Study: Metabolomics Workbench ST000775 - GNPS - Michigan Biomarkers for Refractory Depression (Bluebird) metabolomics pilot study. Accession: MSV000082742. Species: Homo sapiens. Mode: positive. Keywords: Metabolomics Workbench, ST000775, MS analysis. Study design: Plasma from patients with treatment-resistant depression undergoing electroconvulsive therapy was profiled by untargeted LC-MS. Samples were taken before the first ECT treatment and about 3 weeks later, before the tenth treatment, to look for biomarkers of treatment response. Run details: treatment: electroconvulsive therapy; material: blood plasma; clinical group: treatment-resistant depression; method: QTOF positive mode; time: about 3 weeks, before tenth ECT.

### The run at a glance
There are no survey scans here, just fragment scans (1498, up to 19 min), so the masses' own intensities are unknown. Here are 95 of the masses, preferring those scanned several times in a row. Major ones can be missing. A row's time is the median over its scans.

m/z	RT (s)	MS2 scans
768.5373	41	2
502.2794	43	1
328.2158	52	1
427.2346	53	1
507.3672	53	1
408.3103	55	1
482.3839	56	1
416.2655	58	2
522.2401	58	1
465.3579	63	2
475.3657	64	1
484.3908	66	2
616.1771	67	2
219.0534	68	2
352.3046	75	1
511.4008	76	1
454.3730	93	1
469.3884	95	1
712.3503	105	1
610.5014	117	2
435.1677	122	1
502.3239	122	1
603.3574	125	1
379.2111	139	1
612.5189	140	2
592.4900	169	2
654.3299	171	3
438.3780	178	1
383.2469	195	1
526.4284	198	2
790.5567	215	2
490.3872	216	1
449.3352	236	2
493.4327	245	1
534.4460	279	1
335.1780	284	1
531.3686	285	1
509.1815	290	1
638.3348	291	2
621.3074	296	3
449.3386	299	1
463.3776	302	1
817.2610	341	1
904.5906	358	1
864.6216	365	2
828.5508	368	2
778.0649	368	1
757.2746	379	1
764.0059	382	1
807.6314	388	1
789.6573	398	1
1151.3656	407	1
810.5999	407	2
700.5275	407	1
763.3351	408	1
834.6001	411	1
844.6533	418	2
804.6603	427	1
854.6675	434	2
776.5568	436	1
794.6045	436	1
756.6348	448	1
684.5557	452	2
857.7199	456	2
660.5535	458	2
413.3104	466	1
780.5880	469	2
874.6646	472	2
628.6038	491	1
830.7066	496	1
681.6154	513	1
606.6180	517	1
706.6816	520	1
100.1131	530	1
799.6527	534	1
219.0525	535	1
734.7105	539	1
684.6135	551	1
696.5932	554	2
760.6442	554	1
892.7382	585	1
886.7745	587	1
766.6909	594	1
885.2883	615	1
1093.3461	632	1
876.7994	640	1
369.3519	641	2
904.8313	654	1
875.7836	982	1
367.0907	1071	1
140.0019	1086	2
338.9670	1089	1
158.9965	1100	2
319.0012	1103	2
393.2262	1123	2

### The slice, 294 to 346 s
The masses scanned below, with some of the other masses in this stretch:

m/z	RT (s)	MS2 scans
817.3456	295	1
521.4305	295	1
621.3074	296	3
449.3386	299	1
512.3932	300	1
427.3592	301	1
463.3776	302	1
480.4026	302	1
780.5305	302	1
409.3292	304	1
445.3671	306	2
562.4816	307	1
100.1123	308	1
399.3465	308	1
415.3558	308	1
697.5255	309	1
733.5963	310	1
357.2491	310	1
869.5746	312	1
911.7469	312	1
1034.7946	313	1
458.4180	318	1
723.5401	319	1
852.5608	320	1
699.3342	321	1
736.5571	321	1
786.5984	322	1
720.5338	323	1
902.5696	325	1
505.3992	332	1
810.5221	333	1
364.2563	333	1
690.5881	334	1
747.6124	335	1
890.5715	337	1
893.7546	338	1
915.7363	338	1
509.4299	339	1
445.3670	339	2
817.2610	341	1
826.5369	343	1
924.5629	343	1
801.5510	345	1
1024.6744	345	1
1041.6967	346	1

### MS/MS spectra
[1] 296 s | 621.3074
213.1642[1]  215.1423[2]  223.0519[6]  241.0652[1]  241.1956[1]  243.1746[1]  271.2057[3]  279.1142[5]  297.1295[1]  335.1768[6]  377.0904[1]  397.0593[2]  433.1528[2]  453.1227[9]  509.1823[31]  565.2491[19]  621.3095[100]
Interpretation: Likely formula C33H50O7P2 ([M+H]+, ion C33H51O7P2+). Likely class: Benzene and substituted derivatives.
Peak assignments:
m/z 215.1423 C15H19O+
m/z 223.0519 C11H12O3P+
m/z 271.2057 C19H27O+
m/z 397.0593 C17H19O7P2+
m/z 433.1528 C19H31O7P2+
m/z 453.1227 C21H27O7P2+
m/z 565.2491 C29H43O7P2+ (C4H8 lost)
m/z 621.3095 C33H51O7P2+ precursor

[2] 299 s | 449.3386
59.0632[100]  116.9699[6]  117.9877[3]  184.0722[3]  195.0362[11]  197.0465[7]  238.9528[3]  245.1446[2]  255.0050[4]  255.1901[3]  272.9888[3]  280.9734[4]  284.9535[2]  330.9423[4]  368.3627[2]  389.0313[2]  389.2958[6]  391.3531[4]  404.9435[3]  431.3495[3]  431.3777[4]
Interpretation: Ion formula probably C29H46NaO2+. This ion alone may not settle the call.

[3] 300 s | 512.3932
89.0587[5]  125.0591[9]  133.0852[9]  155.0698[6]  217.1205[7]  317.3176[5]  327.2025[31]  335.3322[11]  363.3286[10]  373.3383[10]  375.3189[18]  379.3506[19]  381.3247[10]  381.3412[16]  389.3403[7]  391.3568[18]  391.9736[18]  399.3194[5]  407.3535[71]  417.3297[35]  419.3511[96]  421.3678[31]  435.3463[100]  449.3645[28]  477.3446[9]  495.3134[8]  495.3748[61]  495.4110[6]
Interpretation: Ion formula probably C29H54NO6+.
Peak assignments:
m/z 125.0591 C7H9O2+
m/z 155.0698 C8H11O3+
m/z 327.2025 C17H29NO5+•
m/z 335.3322 C23H43O+
m/z 363.3286 C24H43O2+
m/z 381.3412 C27H43N+•
m/z 389.3403 C26H45O2+
m/z 391.3568 C26H47O2+
m/z 407.3535 C26H47O3+
m/z 419.3511 C27H47O3+ (C2H7NO3 lost)
m/z 421.3678 C27H49O3+ (C2H5NO3 lost)
m/z 435.3463 C27H47O4+ (C2H7NO2 lost)
m/z 449.3645 C28H49O4+ (CH5NO2 lost)

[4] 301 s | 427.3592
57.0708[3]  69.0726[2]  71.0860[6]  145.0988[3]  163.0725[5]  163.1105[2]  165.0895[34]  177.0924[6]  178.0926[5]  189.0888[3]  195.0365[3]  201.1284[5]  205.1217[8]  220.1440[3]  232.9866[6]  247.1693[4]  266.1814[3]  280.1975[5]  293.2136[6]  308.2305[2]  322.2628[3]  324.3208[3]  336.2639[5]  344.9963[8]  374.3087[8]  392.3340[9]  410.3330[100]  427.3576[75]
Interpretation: Ion formula probably C29H47O2+. A better scan would help confirm this.

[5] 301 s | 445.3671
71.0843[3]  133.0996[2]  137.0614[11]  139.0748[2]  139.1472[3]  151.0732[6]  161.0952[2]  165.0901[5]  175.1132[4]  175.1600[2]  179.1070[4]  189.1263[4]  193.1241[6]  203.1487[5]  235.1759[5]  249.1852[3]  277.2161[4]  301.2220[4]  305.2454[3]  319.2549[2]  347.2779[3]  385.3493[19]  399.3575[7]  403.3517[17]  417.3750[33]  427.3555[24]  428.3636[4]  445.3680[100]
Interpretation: Composition C29H49O3+; not identified further. Likely class: Prenol lipids.
Peak assignments:
m/z 139.0748 C8H11O2+
m/z 139.1472 C10H19+
m/z 165.0901 C10H13O2+
m/z 175.1132 C12H15O+
m/z 179.1070 C11H15O2+
m/z 249.1852 C16H25O2+
m/z 277.2161 C18H29O2+
m/z 385.3493 C27H45O+ (C2H4O2 lost)
m/z 417.3750 C28H49O2+ (CO lost)
m/z 427.3555 C29H47O2+ (H2O lost)
m/z 428.3636 C29H48O2+•
m/z 445.3680 C29H49O3+ precursor
Chance of each structure for C29H48O3 [M+H]+:
CC(=O)Oc1cc(C)c2c(c1)CCC(C)(CCCC(C)CCCC(C)CCCC(C)C)O2: 17%
CC(=CCC1=C(C)C(=O)C2(C)OC2(C)C1=O)CCCC(C)CCCC(C)CCCC(C)C: 5%
Cc1c(C)c2c(c(C)c1O)CC(=O)C(C)(CCCC(C)CCCC(C)CCCC(C)C)O2: 3%
none of these: 75%

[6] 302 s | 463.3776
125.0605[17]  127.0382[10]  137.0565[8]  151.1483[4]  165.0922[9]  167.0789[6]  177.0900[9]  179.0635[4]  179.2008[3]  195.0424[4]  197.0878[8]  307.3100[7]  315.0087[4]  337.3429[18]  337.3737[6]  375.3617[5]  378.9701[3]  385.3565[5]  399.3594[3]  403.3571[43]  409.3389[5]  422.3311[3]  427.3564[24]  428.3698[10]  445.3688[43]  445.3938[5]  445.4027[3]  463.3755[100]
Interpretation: Composition C29H51O4+; not identified further.
Peak assignments:
m/z 125.0605 C7H9O2+
m/z 127.0382 C6H7O3+
m/z 151.1483 C11H19+
m/z 165.0922 C10H13O2+
m/z 375.3617 C26H47O+ (C3H4O3 lost)
m/z 403.3571 C27H47O2+ (C2H4O2 lost)
m/z 427.3564 C29H47O2+ (2 H2O lost)
m/z 445.3688 C29H49O3+ (H2O lost)
m/z 463.3755 C29H51O4+ precursor
Chance of each structure for C29H50O4 [M+H]+:
Alpha-Tocospiro A, CC(=O)C1(O)C(C)=C(C)C(=O)C12CCC(C)(CCCC(C)CCCC(C)CCCC(C)C)O2: 21%
CC(=O)C12OC(C)(CCCC(C)CCCC(C)CCCC(C)C)CCC1(O)C(=O)C(C)=C2C: 13%
CC1=C2CCC(C)(CCCC(C)CCCC(C)CCCC(C)C)OC23OC3(C)C(C)(O)C1=O: 7%
CC(=O)OCC(C)CCCC(C)C1CC(O)C2C3CCC4CC(O)CCC4(C)C3CCC12C: 4%
CC1=C(C)C(=O)C2(CCC(C)(CCCC(C)CCCC(C)CCCC(C)C)O2)C(C)(O)C1=O: 3%
none of these: 52%

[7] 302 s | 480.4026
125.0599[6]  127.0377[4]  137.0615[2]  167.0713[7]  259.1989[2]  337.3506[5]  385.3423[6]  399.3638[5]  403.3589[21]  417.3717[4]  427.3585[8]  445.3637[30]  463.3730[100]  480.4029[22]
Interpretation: Ion formula probably C29H54NO4+. This ion alone may not settle the call.

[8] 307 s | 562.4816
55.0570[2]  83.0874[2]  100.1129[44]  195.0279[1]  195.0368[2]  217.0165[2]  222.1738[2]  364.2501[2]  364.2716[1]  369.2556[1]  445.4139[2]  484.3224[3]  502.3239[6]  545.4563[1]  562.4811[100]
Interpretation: Ranked ion formulas (unconfirmed): C35H64NO4+, score 0.67. Fragments with one fitting formula: 100.1129 C6H14N+.

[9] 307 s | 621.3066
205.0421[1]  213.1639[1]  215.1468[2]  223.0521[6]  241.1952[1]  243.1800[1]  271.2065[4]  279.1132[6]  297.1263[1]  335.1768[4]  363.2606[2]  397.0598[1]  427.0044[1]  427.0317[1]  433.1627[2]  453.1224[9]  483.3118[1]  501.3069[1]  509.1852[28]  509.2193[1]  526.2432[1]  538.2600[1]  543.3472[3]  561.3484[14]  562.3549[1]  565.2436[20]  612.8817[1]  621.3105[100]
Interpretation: Likely formula C33H50O7P2 ([M+H]+, ion C33H51O7P2+). Likely class: Benzene and substituted derivatives.
Peak assignments:
m/z 213.1639 C16H21+
m/z 223.0521 C11H12O3P+
m/z 271.2065 C19H27O+
m/z 397.0598 C17H19O7P2+
m/z 453.1224 C21H27O7P2+
m/z 509.1852 C25H35O7P2+
m/z 621.3105 C33H51O7P2+ precursor

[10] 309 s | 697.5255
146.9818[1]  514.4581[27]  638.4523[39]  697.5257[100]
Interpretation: [M+Na]+ of SM 32:1;O2, C37H75N2O6P.
Peak assignments:
m/z 638.4523 C34H66NNaO6P+ (C3H9N lost)
m/z 697.5257 C37H75N2NaO6P+ precursor

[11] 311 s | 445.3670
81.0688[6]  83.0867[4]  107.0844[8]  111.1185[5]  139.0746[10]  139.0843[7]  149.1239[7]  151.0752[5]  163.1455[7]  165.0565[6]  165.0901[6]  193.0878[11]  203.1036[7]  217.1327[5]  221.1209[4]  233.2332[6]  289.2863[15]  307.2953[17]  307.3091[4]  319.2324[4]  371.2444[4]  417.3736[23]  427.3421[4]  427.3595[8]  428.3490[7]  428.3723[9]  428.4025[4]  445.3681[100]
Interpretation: Composition C29H49O3+; not identified further. A better scan would help confirm this.

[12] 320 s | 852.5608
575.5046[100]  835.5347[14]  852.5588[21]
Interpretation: Likely formula C43H79O13P ([M+NH4]+, ion C43H83NO13P+). Likely class: Glycerophospholipids.
Peak assignments:
m/z 575.5046 C37H67O4+
m/z 835.5347 C43H80O13P+ (NH3 lost)
m/z 852.5588 C43H83NO13P+ precursor

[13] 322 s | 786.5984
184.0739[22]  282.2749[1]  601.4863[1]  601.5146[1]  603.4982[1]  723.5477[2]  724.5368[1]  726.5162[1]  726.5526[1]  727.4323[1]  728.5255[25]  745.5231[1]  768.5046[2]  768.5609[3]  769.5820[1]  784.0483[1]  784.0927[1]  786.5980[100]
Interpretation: PC 36:2, C44H84NO8P, [M+H]+; phosphatidylcholine by its class-specific fragments. Only the total of carbons and double bonds is known.
Peak assignments:
m/z 184.0739 C5H15NO4P+
m/z 728.5255 C40H75NO8P+ (C4H10 lost)
m/z 786.5980 C44H85NO8P+ precursor

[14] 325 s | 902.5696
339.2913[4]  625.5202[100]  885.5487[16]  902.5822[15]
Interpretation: Likely formula C47H81O13P ([M+NH4]+, ion C47H85NO13P+). Likely class: Glycerophospholipids.
Peak assignments:
m/z 885.5487 C47H82O13P+ (NH3 lost)
m/z 902.5822 C47H85NO13P+ precursor

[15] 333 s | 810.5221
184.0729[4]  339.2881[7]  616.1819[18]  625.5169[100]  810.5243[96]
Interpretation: Level 3: PS 38:5 | C44H76NO10P | [M+H]+.
Peak assignments:
m/z 339.2881 C21H39O3+
m/z 810.5243 C44H77NO10P+ precursor

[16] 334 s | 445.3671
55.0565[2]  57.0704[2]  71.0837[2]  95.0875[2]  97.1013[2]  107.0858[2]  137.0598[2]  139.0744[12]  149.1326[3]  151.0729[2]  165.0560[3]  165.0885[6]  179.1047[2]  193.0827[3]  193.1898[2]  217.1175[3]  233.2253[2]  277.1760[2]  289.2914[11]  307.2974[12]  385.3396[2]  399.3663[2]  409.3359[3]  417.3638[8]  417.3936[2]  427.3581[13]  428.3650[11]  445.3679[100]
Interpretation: Composition C29H49O3+; not identified further.

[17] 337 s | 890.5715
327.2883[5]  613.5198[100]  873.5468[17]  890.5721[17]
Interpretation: Likely formula C46H81O13P ([M+NH4]+, ion C46H85NO13P+).
Peak assignments:
m/z 327.2883 C20H39O3+
m/z 613.5198 C40H69O4+
m/z 873.5468 C46H82O13P+ (NH3 lost)
m/z 890.5721 C46H85NO13P+ precursor

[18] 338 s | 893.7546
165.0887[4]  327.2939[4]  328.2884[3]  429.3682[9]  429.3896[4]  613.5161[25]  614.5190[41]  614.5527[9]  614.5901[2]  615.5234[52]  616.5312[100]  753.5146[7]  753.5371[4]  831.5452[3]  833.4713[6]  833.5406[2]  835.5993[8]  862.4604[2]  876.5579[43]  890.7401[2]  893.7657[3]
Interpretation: Ion formula probably C58H101O6+. This ion alone may not settle the call. Some main peaks are unassigned, so the spectrum may be mixed.

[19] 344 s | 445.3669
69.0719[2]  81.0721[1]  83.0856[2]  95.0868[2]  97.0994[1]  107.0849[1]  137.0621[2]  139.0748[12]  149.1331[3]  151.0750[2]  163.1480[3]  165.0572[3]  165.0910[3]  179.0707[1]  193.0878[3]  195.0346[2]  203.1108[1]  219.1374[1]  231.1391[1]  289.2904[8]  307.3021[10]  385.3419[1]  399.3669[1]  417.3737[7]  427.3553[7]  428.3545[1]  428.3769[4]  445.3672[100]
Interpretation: Composition C29H49O3+; not identified further.
Peak assignments:
m/z 83.0856 C6H11+
m/z 95.0868 C7H11+
m/z 107.0849 C8H11+
m/z 139.0748 C8H11O2+
m/z 149.1331 C11H17+
m/z 151.0750 C9H11O2+
m/z 163.1480 C12H19+
m/z 165.0910 C10H13O2+
m/z 179.0707 C10H11O3+
m/z 219.1374 C14H19O2+
m/z 231.1391 C15H19O2+
m/z 289.2904 C21H37+
m/z 307.3021 C21H39O+
m/z 417.3737 C28H49O2+ (CO lost)
m/z 427.3553 C29H47O2+ (H2O lost)
m/z 445.3672 C29H49O3+ precursor

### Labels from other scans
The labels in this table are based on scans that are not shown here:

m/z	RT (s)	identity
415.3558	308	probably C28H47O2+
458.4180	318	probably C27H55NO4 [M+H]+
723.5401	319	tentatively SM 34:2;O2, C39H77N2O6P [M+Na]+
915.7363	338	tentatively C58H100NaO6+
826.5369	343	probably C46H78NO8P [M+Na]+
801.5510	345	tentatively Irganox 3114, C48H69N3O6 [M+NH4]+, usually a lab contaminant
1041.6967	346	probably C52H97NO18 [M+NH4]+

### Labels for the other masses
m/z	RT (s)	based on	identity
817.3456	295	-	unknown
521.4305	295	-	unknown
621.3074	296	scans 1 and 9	probably C33H50O7P2 [M+H]+
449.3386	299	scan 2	tentatively C29H46NaO2+
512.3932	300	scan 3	tentatively C29H54NO6+
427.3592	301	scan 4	tentatively C29H47O2+
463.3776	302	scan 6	C29H51O4+
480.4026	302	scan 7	tentatively C29H54NO4+
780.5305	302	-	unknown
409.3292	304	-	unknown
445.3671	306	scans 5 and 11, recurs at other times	C29H49O3+ (perhaps background, or a peak's tail)
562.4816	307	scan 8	unknown
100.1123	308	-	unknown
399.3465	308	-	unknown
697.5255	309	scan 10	SM 32:1;O2, C37H75N2O6P [M+Na]+
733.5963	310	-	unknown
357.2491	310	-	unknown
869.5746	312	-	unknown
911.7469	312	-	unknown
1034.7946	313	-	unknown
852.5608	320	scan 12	probably C43H79O13P [M+NH4]+
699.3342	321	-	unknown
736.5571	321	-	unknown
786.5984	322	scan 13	PC 36:2, C44H84NO8P [M+H]+
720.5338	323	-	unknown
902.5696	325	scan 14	probably C47H81O13P [M+NH4]+
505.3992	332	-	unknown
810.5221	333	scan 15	PS 38:5, C44H76NO10P [M+H]+
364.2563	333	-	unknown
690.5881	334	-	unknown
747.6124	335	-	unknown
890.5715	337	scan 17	probably C46H81O13P [M+NH4]+
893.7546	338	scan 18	tentatively C58H101O6+ (the spectrum may be mixed)
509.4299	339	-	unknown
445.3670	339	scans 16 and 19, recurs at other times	probably C29H49O3+ (perhaps background, or a peak's tail)
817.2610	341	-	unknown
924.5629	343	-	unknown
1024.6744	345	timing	probably [M+H]+ of the molecule that gives 1041.6967 (C52H97NO18)

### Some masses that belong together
- At 346 s, 2 masses probably come from one molecule, C52H97NO18: 1041.6967 [M+NH4]+ and 1024.6744 [M+H]+.